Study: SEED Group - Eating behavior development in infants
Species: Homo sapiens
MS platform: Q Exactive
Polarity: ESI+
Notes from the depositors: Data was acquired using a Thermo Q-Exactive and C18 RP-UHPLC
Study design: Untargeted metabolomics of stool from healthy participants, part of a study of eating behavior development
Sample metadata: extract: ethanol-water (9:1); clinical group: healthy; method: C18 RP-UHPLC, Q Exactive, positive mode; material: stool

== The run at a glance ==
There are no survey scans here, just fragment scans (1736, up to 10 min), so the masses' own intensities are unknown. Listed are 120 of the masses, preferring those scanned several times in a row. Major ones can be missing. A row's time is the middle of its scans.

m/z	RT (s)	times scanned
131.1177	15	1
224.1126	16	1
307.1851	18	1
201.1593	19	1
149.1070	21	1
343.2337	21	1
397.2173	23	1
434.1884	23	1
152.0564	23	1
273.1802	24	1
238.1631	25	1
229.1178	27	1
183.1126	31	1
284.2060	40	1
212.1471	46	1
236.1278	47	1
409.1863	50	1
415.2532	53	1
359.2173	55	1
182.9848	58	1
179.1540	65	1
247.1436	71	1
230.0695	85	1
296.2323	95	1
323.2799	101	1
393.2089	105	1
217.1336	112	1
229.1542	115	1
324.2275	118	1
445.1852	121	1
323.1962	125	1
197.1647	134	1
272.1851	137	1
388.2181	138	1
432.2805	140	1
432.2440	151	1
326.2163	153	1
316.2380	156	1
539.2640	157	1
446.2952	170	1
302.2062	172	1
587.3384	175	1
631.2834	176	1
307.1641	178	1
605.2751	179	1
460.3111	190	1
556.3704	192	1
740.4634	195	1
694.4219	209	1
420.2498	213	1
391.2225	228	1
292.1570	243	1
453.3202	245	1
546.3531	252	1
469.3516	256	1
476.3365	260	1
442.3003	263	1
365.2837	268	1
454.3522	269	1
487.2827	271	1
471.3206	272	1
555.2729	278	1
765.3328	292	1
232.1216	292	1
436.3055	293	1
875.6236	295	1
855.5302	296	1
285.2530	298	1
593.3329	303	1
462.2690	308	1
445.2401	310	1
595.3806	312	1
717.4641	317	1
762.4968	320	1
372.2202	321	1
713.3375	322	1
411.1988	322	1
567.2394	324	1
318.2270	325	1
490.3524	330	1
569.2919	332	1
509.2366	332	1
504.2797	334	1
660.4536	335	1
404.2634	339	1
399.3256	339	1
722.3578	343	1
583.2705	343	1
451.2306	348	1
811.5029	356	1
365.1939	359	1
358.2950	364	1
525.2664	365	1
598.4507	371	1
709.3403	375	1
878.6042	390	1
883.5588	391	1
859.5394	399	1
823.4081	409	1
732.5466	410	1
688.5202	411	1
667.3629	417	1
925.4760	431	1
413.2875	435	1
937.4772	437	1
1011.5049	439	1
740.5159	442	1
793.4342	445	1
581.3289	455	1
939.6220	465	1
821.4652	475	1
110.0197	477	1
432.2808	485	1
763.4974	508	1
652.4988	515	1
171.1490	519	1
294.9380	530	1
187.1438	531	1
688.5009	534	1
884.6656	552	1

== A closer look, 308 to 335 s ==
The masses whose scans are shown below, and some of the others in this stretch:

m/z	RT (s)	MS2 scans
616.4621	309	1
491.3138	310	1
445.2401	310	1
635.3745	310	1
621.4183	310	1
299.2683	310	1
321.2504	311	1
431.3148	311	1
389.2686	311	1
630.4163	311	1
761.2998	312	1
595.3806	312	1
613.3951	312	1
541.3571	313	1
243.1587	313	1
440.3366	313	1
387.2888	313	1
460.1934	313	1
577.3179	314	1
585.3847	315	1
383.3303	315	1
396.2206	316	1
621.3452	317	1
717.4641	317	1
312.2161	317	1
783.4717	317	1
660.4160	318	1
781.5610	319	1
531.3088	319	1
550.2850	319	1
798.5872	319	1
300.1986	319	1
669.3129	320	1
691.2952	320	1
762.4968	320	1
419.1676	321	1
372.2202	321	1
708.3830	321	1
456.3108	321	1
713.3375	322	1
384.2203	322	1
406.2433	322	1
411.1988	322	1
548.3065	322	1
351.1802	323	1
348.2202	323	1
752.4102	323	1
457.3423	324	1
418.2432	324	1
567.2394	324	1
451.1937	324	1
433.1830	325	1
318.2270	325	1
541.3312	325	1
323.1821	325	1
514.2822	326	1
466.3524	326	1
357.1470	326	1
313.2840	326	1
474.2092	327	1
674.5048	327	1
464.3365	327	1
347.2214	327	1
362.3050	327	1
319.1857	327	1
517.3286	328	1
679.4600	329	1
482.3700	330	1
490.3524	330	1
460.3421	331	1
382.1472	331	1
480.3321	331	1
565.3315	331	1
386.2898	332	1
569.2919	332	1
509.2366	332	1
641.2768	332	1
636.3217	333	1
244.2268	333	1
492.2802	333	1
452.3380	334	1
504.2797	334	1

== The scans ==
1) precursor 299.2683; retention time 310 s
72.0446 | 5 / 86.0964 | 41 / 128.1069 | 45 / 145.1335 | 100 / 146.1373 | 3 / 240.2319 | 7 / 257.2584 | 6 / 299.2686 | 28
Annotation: Ion C17H35N2O2+, likely [M+H]+ of C17H34N2O2; structure open. Likely class: Carboximidic acids and derivatives.
Structure candidates for C17H34N2O2 [M+H]+, most likely first: CCCCCCCCCC(=O)NCCCCCNC(C)=O (in silico) (0.22); none of these (0.78)
Annotated peaks: 72.0446 = C3H6NO+; 86.0964 = C5H12N+; 128.1069 = C7H14NO+; 145.1335 = C7H17N2O+; 240.2319 = C15H30NO+; 257.2584 = C15H33N2O+; 299.2686 = precursor

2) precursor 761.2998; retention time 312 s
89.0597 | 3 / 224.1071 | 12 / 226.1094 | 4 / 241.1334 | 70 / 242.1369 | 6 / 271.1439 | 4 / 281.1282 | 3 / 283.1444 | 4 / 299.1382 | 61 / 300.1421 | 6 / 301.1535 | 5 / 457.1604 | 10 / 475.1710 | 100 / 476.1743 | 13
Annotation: Ion C39H45N4O12+, likely [M+H]+ of C39H44N4O12; structure open. Likely class: Tetrapyrroles and derivatives.
Structure candidates for C39H44N4O12 [M+H]+, most likely first: Bilirubin glucuronide, C=CC1=C(C)C(=Cc2[nH]c(Cc3[nH]c(C=C4NC(=O)C(C)=C4C=C)c(C)c3CCC(=O)O)c(CCC(=O)OC3OC(C(=O)O)C(O)C(O)C3O)c2C)NC1=O (0.25); mono(glucosyluronic acid)bilirubin, C=CC1=C(C)C(=Cc2[nH]c(Cc3[nH]c(C=C4NC(=O)C(C)=C4C=C)c(C)c3CCC(=O)OC3OC(C(=O)O)C(O)C(O)C3O)c(CCC(=O)O)c2C)NC1=O (0.21); C=CC1=C(C)C(=Cc2[nH]c(Cc3[nH]c(C=C4NC(=O)C(C)=C4C=C)c(C)c3CCC(=O)O)c(CCC(=O)OC3C(O)OC(C(=O)O)C(O)C3O)c2C)NC1=O (0.06); none of these (0.48)
Annotated peaks: 224.1071 = C15H14NO+; 241.1334 = C15H17N2O+; 271.1439 = C16H19N2O2+; 299.1382 = C17H19N2O3+; 301.1535 = C17H21N2O3+; 457.1604 = C23H25N2O8+; 475.1710 = C23H27N2O9+

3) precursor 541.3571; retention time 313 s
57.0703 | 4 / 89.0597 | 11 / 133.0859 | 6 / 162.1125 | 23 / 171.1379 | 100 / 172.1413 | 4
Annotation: The ion is C26H53O11+. Likely class: Fatty Acyls.
Annotated peaks: 57.0703 = C4H9+; 89.0597 = C4H9O2+; 171.1379 = C10H19O2+

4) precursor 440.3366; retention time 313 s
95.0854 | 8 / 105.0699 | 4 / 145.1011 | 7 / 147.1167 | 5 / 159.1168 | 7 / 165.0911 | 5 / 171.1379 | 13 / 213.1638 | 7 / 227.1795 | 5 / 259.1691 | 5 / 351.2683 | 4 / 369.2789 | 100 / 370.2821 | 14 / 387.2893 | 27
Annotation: Likely Cholic Acid, Methyl Ester, COC(=O)CCC(C)C1CCC2C3C(O)CC4CC(O)CCC4(C)C3CC(O)C12C or a close isomer (C25H42O5, [M+NH4]+). Likely class: Steroids and steroid derivatives.
Structure candidates for C25H42O5 [M+NH4]+, most likely first: Cholic Acid, Methyl Ester, COC(=O)CCC(C)C1CCC2C3C(O)CC4CC(O)CCC4(C)C3CC(O)C12C (0.27); CC(CC(C)C1CCC2C3C(O)CC4CC(O)CCC4(C)C3CC(O)C12C)C(=O)O (0.06); COC(=O)CCC(C)C1CC(O)C2C3C(O)CC4CC(O)CCC4(C)C3CCC12C (0.03); none of these (0.64)
Annotated peaks: 95.0854 = C7H11+; 105.0699 = C8H9+; 145.1011 = C11H13+; 147.1167 = C11H15+; 159.1168 = C12H15+; 165.0911 = C10H13O2+; 171.1379 = C10H19O2+; 213.1638 = C16H21+; 227.1795 = C17H23+; 351.2683 = C25H35O+; 369.2789 = C25H37O2+; 387.2893 = C25H39O3+

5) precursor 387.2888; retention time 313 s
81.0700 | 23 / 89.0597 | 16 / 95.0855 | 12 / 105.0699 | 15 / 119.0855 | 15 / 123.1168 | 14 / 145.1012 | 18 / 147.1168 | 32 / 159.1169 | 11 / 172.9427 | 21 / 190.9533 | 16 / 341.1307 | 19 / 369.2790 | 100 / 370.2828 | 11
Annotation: Comes out with scan 4, and together they fit one molecule, C25H42O5, as [M+NH4]+ there and [M+H-2H2O]+ here. That would make the ion C25H39O3+.
Annotated peaks: 81.0700 = C6H9+; 95.0855 = C7H11+; 105.0699 = C8H9+; 119.0855 = C9H11+; 123.1168 = C9H15+; 145.1012 = C11H13+; 147.1168 = C11H15+; 159.1169 = C12H15+; 369.2790 = C25H37O2+

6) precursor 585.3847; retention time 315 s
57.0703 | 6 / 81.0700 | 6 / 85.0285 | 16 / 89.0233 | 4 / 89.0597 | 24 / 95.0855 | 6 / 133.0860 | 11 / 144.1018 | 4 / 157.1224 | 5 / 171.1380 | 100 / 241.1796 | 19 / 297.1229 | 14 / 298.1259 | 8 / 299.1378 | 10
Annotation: Tentative formulas, best first: C29H53N4O8+ 0.78. The first would be C29H52N4O8 as [M+H]+. Under C29H53N4O8+: assigned product ions: 299.1378 C17H19N2O3+, 297.1229 C17H17N2O3+, 241.1796 C14H25O3+, 171.1380 C10H19O2+, 157.1224 C9H17O2+, 144.1018 C7H14NO2+, 95.0855 C7H11+, 89.0233 C3H5O3+, 85.0285 C4H5O2+, 81.0700 C6H9+, 57.0703 C4H9+.

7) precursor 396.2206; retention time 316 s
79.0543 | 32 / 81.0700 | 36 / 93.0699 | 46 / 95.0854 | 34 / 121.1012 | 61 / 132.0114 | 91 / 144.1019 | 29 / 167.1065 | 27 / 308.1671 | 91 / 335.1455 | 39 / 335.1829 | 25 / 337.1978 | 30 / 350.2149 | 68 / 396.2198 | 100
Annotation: Ion C21H34NO4S+, likely [M+H]+ of C21H33NO4S; structure open. Likely class: Carboxylic acids and derivatives.
Annotated peaks: 79.0543 = C6H7+; 81.0700 = C6H9+; 93.0699 = C7H9+; 95.0854 = C7H11+; 121.1012 = C9H13+; 132.0114 = C4H6NO2S+; 144.1019 = C7H14NO2+; 167.1065 = C10H15O2+; 308.1671 = C17H26NO2S+; 350.2149 = C20H32NO2S+; 396.2198 = precursor

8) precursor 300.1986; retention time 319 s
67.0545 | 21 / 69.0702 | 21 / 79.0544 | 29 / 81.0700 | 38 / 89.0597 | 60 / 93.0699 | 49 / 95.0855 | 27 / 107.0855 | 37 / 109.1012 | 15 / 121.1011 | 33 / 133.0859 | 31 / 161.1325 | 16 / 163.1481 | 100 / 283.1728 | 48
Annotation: The ion is C16H30NO2S+.
Annotated peaks: 67.0545 = C5H7+; 69.0702 = C5H9+; 79.0544 = C6H7+; 81.0700 = C6H9+; 93.0699 = C7H9+; 95.0855 = C7H11+; 107.0855 = C8H11+; 109.1012 = C8H13+; 121.1011 = C9H13+; 161.1325 = C12H17+; 163.1481 = C12H19+; 283.1728 = C16H27O2S+

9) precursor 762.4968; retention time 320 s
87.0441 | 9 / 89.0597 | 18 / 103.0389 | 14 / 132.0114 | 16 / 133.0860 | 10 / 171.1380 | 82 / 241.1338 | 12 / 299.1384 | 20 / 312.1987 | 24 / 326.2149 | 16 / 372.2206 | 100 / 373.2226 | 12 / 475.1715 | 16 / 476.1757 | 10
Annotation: Low-mass fragments fit 171.1380 C10H19O2+, 103.0389 C4H7O3+, 89.0597 C4H9O2+, 87.0441 C4H7O2+.

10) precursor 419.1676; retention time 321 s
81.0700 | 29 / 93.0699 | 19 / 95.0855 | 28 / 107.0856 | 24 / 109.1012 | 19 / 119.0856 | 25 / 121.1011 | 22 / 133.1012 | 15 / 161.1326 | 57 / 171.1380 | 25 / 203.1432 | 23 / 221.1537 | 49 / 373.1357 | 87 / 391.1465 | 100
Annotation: Best ion formula, uncertain: C20H28NaO8+. Another ion of the same compound would help confirm this.
Annotated peaks: 81.0700 = C6H9+; 93.0699 = C7H9+; 95.0855 = C7H11+; 107.0856 = C8H11+; 109.1012 = C8H13+; 119.0856 = C9H11+; 121.1011 = C9H13+; 161.1326 = C12H17+; 171.1380 = C10H19O2+; 203.1432 = C14H19O+; 221.1537 = C14H21O2+

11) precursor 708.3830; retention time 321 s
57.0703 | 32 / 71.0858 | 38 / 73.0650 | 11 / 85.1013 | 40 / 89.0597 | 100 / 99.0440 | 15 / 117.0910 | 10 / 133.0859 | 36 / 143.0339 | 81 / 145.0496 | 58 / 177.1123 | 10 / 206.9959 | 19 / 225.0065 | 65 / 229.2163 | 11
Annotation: Low-mass fragments fit 145.0496 C6H9O4+, 143.0339 C6H7O4+, 117.0910 C6H13O2+, 99.0440 C5H7O2+, 89.0597 C4H9O2+, 85.1013 C6H13+, 73.0650 C4H9O+, 71.0858 C5H11+, 57.0703 C4H9+.

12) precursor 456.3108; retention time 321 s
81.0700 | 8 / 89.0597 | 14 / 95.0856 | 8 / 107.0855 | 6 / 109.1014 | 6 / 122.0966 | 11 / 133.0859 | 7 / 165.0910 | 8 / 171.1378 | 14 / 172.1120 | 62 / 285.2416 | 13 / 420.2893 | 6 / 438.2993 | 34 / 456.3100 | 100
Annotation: The ion is C28H42NO4+.
Annotated peaks: 81.0700 = C6H9+; 95.0856 = C7H11+; 107.0855 = C8H11+; 109.1014 = C8H13+; 122.0966 = C8H12N+; 165.0910 = C10H13O2+; 171.1378 = C10H19O2+; 172.1120 = C12H14N+; 285.2416 = C17H33O3+; 420.2893 = C28H38NO2+; 438.2993 = C28H40NO3+; 456.3100 = precursor

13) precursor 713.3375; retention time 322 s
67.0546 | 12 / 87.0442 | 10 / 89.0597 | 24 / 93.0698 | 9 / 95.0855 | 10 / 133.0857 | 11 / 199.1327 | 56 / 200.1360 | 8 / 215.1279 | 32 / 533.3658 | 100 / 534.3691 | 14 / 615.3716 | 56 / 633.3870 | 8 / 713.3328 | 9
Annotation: Tentative formulas, best first: C36H57O10S2+ 0.60. The first would be C36H56O10S2 as [M+H]+. Under C36H57O10S2+: fragments: 615.3716 C36H55O6S+, 533.3658 C32H53O4S+, 215.1279 C11H19O4+, 199.1327 C11H19O3+, 95.0855 C7H11+, 93.0698 C7H9+, 87.0442 C4H7O2+, 67.0546 C5H7+.

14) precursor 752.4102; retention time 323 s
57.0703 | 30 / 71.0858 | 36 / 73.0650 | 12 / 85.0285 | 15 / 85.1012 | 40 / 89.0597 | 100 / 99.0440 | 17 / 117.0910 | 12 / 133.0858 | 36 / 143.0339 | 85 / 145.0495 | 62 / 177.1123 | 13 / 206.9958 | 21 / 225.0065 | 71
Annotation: Low-mass fragments fit 145.0495 C6H9O4+, 143.0339 C6H7O4+, 117.0910 C6H13O2+, 99.0440 C5H7O2+, 89.0597 C4H9O2+, 85.1012 C6H13+, 85.0285 C4H5O2+, 73.0650 C4H9O+, 71.0858 C5H11+, 57.0703 C4H9+.

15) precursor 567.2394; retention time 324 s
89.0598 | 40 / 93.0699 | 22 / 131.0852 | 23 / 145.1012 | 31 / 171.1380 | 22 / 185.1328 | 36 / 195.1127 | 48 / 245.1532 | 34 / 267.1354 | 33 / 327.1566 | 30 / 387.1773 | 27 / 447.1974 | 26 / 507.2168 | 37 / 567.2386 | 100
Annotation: Neutral losses: C6H12O6 to 387.1773. Low-mass fragments fit 171.1380 C10H19O2+, 145.1012 C11H13+, 131.0852 C10H11+, 93.0699 C7H9+, 89.0598 C4H9O2+.

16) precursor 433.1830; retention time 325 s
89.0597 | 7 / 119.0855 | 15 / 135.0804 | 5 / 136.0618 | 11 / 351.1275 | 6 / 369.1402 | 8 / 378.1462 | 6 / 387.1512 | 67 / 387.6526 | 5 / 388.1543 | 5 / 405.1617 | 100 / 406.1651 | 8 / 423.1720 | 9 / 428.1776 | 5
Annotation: Low-mass fragments fit 136.0618 C5H6N5+, 119.0855 C9H11+, 89.0597 C4H9O2+.

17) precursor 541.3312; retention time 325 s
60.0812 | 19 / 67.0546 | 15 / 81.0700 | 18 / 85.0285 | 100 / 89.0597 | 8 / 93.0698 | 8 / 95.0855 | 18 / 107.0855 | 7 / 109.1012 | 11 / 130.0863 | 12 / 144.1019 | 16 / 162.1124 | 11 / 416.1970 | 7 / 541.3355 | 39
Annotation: Low-mass fragments fit 162.1124 C7H16NO3+, 144.1019 C7H14NO2+, 130.0863 C6H12NO2+, 109.1012 C8H13+, 107.0855 C8H11+, 95.0855 C7H11+, 93.0698 C7H9+, 89.0597 C4H9O2+, 85.0285 C4H5O2+, 81.0700 C6H9+, 67.0546 C5H7+, 60.0812 C3H10N+. Tentative formulas, best first: C24H49N2O11+ 0.34.

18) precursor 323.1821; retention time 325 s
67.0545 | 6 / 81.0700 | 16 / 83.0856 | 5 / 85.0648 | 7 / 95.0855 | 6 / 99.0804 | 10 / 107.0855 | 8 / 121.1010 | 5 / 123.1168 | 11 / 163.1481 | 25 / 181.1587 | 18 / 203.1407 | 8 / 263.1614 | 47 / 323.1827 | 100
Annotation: Ion C16H28NaO5+, likely [M+Na]+ of C16H28O5; structure open.
Annotated peaks: 67.0545 = C5H7+; 81.0700 = C6H9+; 83.0856 = C6H11+; 85.0648 = C5H9O+; 95.0855 = C7H11+; 99.0804 = C6H11O+; 107.0855 = C8H11+; 121.1010 = C9H13+; 123.1168 = C9H15+; 163.1481 = C12H19+; 181.1587 = C12H21O+; 203.1407 = C12H20NaO+; 263.1614 = C14H24NaO3+; 323.1827 = precursor

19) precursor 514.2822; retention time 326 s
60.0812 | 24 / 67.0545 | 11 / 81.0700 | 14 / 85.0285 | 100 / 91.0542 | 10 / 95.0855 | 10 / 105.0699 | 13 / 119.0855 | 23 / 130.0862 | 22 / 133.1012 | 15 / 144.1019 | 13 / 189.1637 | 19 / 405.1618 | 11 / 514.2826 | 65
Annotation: Tentative formulas, best first: C26H44NO7S+ 0.81. Under C26H44NO7S+: fragment formulas: 189.1637 C14H21+, 144.1019 C7H14NO2+, 130.0862 C6H12NO2+, 119.0855 C9H11+, 105.0699 C8H9+, 95.0855 C7H11+, 91.0542 C7H7+, 85.0285 C4H5O2+, 81.0700 C6H9+, 67.0545 C5H7+, 60.0812 C3H10N+.

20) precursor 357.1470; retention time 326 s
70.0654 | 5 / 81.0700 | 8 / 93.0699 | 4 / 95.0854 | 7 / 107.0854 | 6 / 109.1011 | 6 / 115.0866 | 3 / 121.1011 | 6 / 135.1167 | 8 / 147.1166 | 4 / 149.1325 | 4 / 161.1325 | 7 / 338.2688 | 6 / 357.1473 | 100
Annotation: Low-mass fragments fit 161.1325 C12H17+, 149.1325 C11H17+, 147.1166 C11H15+, 135.1167 C10H15+, 121.1011 C9H13+, 115.0866 C5H11N2O+, 109.1011 C8H13+, 107.0854 C8H11+, 95.0854 C7H11+, 93.0699 C7H9+, 81.0700 C6H9+, 70.0654 C4H8N+. Tentative formulas, best first: C16H25N2O5S+ 0.36; C19H22ClN4O+ 0.17.

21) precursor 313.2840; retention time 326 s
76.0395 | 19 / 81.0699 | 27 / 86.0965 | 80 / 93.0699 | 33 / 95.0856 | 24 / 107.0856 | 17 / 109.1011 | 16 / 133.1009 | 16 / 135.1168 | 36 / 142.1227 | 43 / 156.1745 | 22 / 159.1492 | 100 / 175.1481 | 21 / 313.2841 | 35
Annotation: Tentative formulas, best first: C18H37N2O2+ 0.50. Under C18H37N2O2+: fragment formulas: 159.1492 C8H19N2O+, 156.1745 C10H22N+, 142.1227 C8H16NO+, 135.1168 C10H15+, 109.1011 C8H13+, 107.0856 C8H11+, 95.0856 C7H11+, 93.0699 C7H9+, 86.0965 C5H12N+, 81.0699 C6H9+, 76.0395 C2H6NO2+.

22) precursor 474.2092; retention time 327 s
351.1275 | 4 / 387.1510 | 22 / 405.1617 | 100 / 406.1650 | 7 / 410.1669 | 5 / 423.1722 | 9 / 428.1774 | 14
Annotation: Tentative formulas, best first: C18H37NO11P+ 0.16.

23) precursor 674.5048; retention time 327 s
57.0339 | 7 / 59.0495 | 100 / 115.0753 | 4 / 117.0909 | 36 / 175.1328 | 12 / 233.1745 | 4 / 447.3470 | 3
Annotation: Best structure, with high confidence: PPG (11), CC(O)COC(C)COC(C)COC(C)COC(C)COC(C)COC(C)COC(C)COC(C)COC(C)COC(C)CO (C33H68O12, [M+NH4]+). Likely class: Organooxygen compounds.
Structure candidates for C33H68O12 [M+NH4]+, most likely first: PPG (11), CC(O)COC(C)COC(C)COC(C)COC(C)COC(C)COC(C)COC(C)COC(C)COC(C)COC(C)CO (0.94); none of these (0.06)
Annotated peaks: 57.0339 = C3H5O+; 59.0495 = C3H7O+; 115.0753 = C6H11O2+; 117.0909 = C6H13O2+; 175.1328 = C9H19O3+

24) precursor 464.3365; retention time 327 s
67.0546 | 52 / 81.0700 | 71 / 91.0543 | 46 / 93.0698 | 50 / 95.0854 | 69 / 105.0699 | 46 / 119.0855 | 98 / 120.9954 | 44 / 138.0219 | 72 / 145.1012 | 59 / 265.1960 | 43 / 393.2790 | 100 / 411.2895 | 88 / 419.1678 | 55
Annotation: Best ion formula, uncertain: C27H46NO5+.
Annotated peaks: 67.0546 = C5H7+; 81.0700 = C6H9+; 91.0543 = C7H7+; 93.0698 = C7H9+; 95.0854 = C7H11+; 105.0699 = C8H9+; 119.0855 = C9H11+; 145.1012 = C11H13+; 393.2790 = C27H37O2+; 411.2895 = C27H39O3+

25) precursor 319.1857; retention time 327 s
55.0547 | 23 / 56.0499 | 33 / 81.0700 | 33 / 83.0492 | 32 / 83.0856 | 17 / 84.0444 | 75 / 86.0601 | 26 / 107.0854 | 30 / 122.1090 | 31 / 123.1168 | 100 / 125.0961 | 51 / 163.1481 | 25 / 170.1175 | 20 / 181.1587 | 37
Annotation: Ion C14H27N2O6+, likely [M+NH4]+ of C14H23NO6; structure open. Another ion of the same compound would help confirm this.
Annotated peaks: 55.0547 = C4H7+; 56.0499 = C3H6N+; 81.0700 = C6H9+; 83.0492 = C5H7O+; 83.0856 = C6H11+; 84.0444 = C4H6NO+; 86.0601 = C4H8NO+; 107.0854 = C8H11+; 123.1168 = C9H15+; 125.0961 = C8H13O+; 163.1481 = C12H19+; 170.1175 = C9H16NO2+; 181.1587 = C12H21O+

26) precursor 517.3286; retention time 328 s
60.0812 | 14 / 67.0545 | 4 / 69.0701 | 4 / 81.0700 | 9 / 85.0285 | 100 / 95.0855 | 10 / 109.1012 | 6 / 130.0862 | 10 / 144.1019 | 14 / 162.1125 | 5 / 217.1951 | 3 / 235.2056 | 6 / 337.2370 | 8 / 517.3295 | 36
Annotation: Low-mass fragments fit 144.1019 C7H14NO2+, 130.0862 C6H12NO2+, 109.1012 C8H13+, 95.0855 C7H11+, 85.0285 C4H5O2+, 81.0700 C6H9+, 60.0812 C3H10N+. Tentative formulas, best first: C26H49N2O6S+ 0.13.

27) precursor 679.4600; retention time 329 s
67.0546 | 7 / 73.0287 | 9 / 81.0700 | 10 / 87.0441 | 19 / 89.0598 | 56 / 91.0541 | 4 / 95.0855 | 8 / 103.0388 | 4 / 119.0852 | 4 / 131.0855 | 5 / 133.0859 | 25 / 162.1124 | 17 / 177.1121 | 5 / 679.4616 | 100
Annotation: Elutes with scan 23, and the two masses fit one molecule, C33H68O12, as [M+NH4]+ there and [M+Na]+ here. Tentatively PPG (11), CC(O)COC(C)COC(C)COC(C)COC(C)COC(C)COC(C)COC(C)COC(C)COC(C)COC(C)CO (C33H68O12, [M+Na]+). Another ion of the same compound would help confirm this.
Annotated peaks: 67.0546 = C5H7+; 73.0287 = C3H5O2+; 81.0700 = C6H9+; 87.0441 = C4H7O2+; 89.0598 = C4H9O2+; 91.0541 = C7H7+; 95.0855 = C7H11+; 103.0388 = C4H7O3+; 119.0852 = C9H11+; 131.0855 = C10H11+; 177.1121 = C8H17O4+; 679.4616 = precursor

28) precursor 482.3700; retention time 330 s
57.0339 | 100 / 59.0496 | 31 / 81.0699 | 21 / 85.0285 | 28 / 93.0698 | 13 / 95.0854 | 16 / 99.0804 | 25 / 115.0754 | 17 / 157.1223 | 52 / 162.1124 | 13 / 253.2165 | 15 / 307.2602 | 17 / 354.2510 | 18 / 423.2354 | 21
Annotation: Ion C24H52NO8+, likely [M+NH4]+ of C24H48O8; structure open.
Structure candidates for C24H48O8 [M+NH4]+, most likely first: C=CCOCC(C)OCC(C)OCC(C)OCC(C)OCC(C)OCC(C)OCC(C)O (in silico) (0.10); 1,5,9,13,17,21,25,29-octaoxacyclodotriacontane, C1COCCCOCCCOCCCOCCCOCCCOCCCOCCCOC1 (0.08); none of these (0.82)
Annotated peaks: 57.0339 = C3H5O+; 59.0496 = C3H7O+; 81.0699 = C6H9+; 85.0285 = C4H5O2+; 93.0698 = C7H9+; 95.0854 = C7H11+; 99.0804 = C6H11O+; 115.0754 = C6H11O2+; 157.1223 = C9H17O2+; 162.1124 = C7H16NO3+; 253.2165 = C16H29O2+

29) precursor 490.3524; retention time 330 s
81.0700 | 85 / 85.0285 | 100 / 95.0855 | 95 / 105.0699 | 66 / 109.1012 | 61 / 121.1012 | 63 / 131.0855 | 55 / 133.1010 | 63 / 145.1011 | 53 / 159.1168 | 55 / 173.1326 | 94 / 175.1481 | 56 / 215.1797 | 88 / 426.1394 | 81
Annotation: Best ion formula, uncertain: C29H48NO5+.
Annotated peaks: 81.0700 = C6H9+; 85.0285 = C4H5O2+; 95.0855 = C7H11+; 105.0699 = C8H9+; 109.1012 = C8H13+; 121.1012 = C9H13+; 131.0855 = C10H11+; 145.1011 = C11H13+; 159.1168 = C12H15+; 173.1326 = C13H17+; 175.1481 = C13H19+; 215.1797 = C16H23+

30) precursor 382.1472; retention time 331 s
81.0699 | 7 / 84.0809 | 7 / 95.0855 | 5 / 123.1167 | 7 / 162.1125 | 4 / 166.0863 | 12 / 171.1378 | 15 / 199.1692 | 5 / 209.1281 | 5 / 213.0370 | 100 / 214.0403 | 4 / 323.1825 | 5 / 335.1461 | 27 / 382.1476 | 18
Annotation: Low-mass fragments fit 171.1378 C10H19O2+, 166.0863 C9H12NO2+, 123.1167 C9H15+, 95.0855 C7H11+, 84.0809 C5H10N+, 81.0699 C6H9+. Tentative formulas, best first: C22H24NO3S+ 0.31; C16H25NNaO8+ 0.13.

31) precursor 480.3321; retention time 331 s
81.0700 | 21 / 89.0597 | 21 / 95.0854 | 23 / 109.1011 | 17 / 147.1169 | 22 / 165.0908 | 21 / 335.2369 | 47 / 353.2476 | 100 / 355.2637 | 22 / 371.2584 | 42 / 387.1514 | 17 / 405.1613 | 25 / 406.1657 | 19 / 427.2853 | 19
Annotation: Best ion formula, uncertain: C27H46NO6+. A better scan would help confirm this.
Annotated peaks: 81.0700 = C6H9+; 95.0854 = C7H11+; 109.1011 = C8H13+; 147.1169 = C11H15+; 165.0908 = C10H13O2+; 335.2369 = C24H31O+; 353.2476 = C24H33O2+; 355.2637 = C24H35O2+; 371.2584 = C24H35O3+; 427.2853 = C27H39O4+

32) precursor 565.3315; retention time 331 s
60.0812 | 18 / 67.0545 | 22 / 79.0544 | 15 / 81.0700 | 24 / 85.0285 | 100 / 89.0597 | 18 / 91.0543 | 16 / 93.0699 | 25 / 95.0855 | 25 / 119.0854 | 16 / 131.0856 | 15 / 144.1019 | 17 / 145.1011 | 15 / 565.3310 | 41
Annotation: Best ion formula, uncertain: C26H49N2O11+. Another ion of the same compound would help confirm this.
Annotated peaks: 60.0812 = C3H10N+; 67.0545 = C5H7+; 79.0544 = C6H7+; 81.0700 = C6H9+; 85.0285 = C4H5O2+; 89.0597 = C4H9O2+; 91.0543 = C7H7+; 93.0699 = C7H9+; 95.0855 = C7H11+; 119.0854 = C9H11+; 131.0856 = C10H11+; 144.1019 = C7H14NO2+; 145.1011 = C11H13+; 565.3310 = precursor

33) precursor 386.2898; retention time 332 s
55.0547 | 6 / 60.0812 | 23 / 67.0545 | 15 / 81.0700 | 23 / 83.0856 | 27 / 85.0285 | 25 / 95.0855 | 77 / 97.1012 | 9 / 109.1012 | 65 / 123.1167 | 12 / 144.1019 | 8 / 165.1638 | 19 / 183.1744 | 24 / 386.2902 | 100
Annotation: The ion is C21H40NO5+.
Annotated peaks: 55.0547 = C4H7+; 60.0812 = C3H10N+; 67.0545 = C5H7+; 81.0700 = C6H9+; 83.0856 = C6H11+; 85.0285 = C4H5O2+; 95.0855 = C7H11+; 97.1012 = C7H13+; 109.1012 = C8H13+; 123.1167 = C9H15+; 144.1019 = C7H14NO2+; 165.1638 = C12H21+; 183.1744 = C12H23O+; 386.2902 = precursor

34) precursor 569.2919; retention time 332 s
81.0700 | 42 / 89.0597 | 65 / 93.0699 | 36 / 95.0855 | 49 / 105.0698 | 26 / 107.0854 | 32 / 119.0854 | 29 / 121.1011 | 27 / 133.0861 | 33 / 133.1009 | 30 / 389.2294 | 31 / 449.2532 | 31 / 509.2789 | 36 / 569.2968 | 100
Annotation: Neutral losses: C6H12O6 to 389.2294. Low-mass fragments fit 121.1011 C9H13+, 119.0854 C9H11+, 107.0854 C8H11+, 105.0698 C8H9+, 95.0855 C7H11+, 93.0699 C7H9+, 89.0597 C4H9O2+, 81.0700 C6H9+.

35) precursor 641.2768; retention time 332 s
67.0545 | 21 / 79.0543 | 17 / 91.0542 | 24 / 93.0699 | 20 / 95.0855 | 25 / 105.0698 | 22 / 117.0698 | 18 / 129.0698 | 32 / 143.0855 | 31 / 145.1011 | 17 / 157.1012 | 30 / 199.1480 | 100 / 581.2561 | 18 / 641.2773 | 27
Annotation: Neutral losses: C2H4O2 to 581.2561. Low-mass fragments fit 157.1012 C12H13+, 145.1011 C11H13+, 143.0855 C11H11+, 129.0698 C10H9+, 117.0698 C9H9+, 105.0698 C8H9+, 95.0855 C7H11+, 93.0699 C7H9+, 91.0542 C7H7+, 79.0543 C6H7+, 67.0545 C5H7+. Tentative formulas, best first: C26H45N2O16+ 0.20; C29H46NaO14+ 0.13; C24H50O17P+ 0.10.

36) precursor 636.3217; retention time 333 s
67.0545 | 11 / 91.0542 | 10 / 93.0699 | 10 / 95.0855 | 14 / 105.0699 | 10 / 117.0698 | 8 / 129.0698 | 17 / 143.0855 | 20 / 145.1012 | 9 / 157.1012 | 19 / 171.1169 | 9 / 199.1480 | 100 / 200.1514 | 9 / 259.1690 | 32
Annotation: Tentative formulas, best first: C29H50NO14+ 0.83. The first would be C29H46O14 as [M+NH4]+. Under C29H50NO14+: assigned ions: 259.1690 C17H23O2+, 199.1480 C15H19+, 171.1169 C13H15+, 157.1012 C12H13+, 145.1012 C11H13+, 143.0855 C11H11+, 129.0698 C10H9+, 117.0698 C9H9+, 105.0699 C8H9+, 95.0855 C7H11+, 93.0699 C7H9+, 91.0542 C7H7+, 67.0545 C5H7+.

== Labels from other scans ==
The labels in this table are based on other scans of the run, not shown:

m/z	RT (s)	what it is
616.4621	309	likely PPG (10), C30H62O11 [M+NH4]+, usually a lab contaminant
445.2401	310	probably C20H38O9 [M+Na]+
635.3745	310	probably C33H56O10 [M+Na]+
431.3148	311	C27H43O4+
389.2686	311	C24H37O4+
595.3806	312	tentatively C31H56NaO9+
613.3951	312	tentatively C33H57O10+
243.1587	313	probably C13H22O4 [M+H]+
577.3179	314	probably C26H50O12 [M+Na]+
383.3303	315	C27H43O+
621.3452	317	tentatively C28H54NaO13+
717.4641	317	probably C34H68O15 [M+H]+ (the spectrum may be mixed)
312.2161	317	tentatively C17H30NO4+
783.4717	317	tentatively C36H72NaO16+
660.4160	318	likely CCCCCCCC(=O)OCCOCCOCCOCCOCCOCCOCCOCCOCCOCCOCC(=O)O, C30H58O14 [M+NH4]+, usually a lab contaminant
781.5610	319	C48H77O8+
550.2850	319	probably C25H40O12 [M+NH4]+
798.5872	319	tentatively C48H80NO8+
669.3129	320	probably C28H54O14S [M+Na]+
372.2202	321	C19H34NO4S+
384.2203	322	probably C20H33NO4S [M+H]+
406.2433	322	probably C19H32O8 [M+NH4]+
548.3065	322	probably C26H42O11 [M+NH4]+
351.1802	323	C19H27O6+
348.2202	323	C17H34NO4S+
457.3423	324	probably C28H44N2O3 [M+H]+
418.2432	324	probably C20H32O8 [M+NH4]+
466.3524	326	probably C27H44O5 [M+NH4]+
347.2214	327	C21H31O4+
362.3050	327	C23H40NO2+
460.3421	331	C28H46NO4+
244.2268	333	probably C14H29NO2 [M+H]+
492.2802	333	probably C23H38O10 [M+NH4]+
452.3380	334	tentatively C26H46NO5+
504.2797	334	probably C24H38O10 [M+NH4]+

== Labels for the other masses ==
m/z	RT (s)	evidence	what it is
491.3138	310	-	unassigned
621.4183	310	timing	probably [M+Na]+ of the molecule that gives 616.4621 (likely PPG (10)), usually a lab contaminant
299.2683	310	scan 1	probably C17H34N2O2 [M+H]+
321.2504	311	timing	probably [M+Na]+ of the molecule that gives 299.2683 (C17H34N2O2)
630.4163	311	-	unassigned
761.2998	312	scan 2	probably C39H44N4O12 [M+H]+
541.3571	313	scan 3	C26H53O11+
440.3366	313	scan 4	likely Cholic Acid, Methyl Ester or an isomer, C25H42O5 [M+NH4]+
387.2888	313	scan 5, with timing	probably [M+H-2H2O]+ of the molecule that gives 440.3366 (likely Cholic Acid, Methyl Ester or an isomer)
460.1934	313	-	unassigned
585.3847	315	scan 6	unassigned
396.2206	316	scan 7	probably C21H33NO4S [M+H]+
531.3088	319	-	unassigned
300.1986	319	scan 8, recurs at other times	C16H30NO2S+ (perhaps background, or a peak's tail)
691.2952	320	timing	probably [M+2Na-H]+ of the molecule that gives 669.3129 (C28H54O14S)
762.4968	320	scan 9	unassigned
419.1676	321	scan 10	tentatively C20H28NaO8+
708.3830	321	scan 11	unassigned
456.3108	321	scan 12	C28H42NO4+
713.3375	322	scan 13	unassigned
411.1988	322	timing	probably [M+Na]+ of the molecule that gives 406.2433 (C19H32O8)
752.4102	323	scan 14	unassigned
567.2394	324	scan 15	unassigned
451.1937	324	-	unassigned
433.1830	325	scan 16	unassigned
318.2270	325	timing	probably [M+NH4]+ of the molecule that gives 323.1821 (C16H28O5)
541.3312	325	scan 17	unassigned
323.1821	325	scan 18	probably C16H28O5 [M+Na]+
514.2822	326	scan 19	unassigned
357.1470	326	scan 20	unassigned
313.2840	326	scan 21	unassigned
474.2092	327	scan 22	unassigned
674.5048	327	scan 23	PPG (11), C33H68O12 [M+NH4]+, usually a lab contaminant
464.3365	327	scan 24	tentatively C27H46NO5+
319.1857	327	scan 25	probably C14H23NO6 [M+NH4]+
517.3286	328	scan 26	unassigned
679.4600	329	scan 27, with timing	probably [M+Na]+ of the molecule that gives 674.5048 (PPG (11)), usually a lab contaminant
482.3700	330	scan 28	probably C24H48O8 [M+NH4]+
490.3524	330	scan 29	tentatively C29H48NO5+
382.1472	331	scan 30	unassigned
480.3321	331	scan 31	tentatively C27H46NO6+
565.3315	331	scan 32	tentatively C26H49N2O11+
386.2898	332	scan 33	C21H40NO5+
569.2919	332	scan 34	unassigned
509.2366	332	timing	probably [M+Na]+ of the molecule that gives 504.2797 (C24H38O10)
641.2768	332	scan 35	unassigned
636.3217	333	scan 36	unassigned

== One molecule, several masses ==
- At 309 s, 2 masses probably come from one molecule, likely PPG (10) (C30H62O11), usually a lab contaminant: 616.4621 [M+NH4]+ and 621.4183 [M+Na]+.
- At 310 s, 2 masses probably come from one molecule, C17H34N2O2: 299.2683 [M+H]+ and 321.2504 [M+Na]+.
- At 313 s, 2 masses probably come from one molecule, likely Cholic Acid, Methyl Ester or an isomer (C25H42O5): 440.3366 [M+NH4]+ and 387.2888 [M+H-2H2O]+.
- At 320 s, 2 masses probably come from one molecule, C28H54O14S: 669.3129 [M+Na]+ and 691.2952 [M+2Na-H]+.
- At 322 s, 2 masses probably come from one molecule, C19H32O8: 406.2433 [M+NH4]+ and 411.1988 [M+Na]+.
- At 325 s, 2 masses probably come from one molecule, C16H28O5: 323.1821 [M+Na]+ and 318.2270 [M+NH4]+.
- At 327 s, 2 masses probably come from one molecule, PPG (11) (C33H68O12), usually a lab contaminant: 674.5048 [M+NH4]+ and 679.4600 [M+Na]+.
- At 334 s, 2 masses probably come from one molecule, C24H38O10: 504.2797 [M+NH4]+ and 509.2366 [M+Na]+.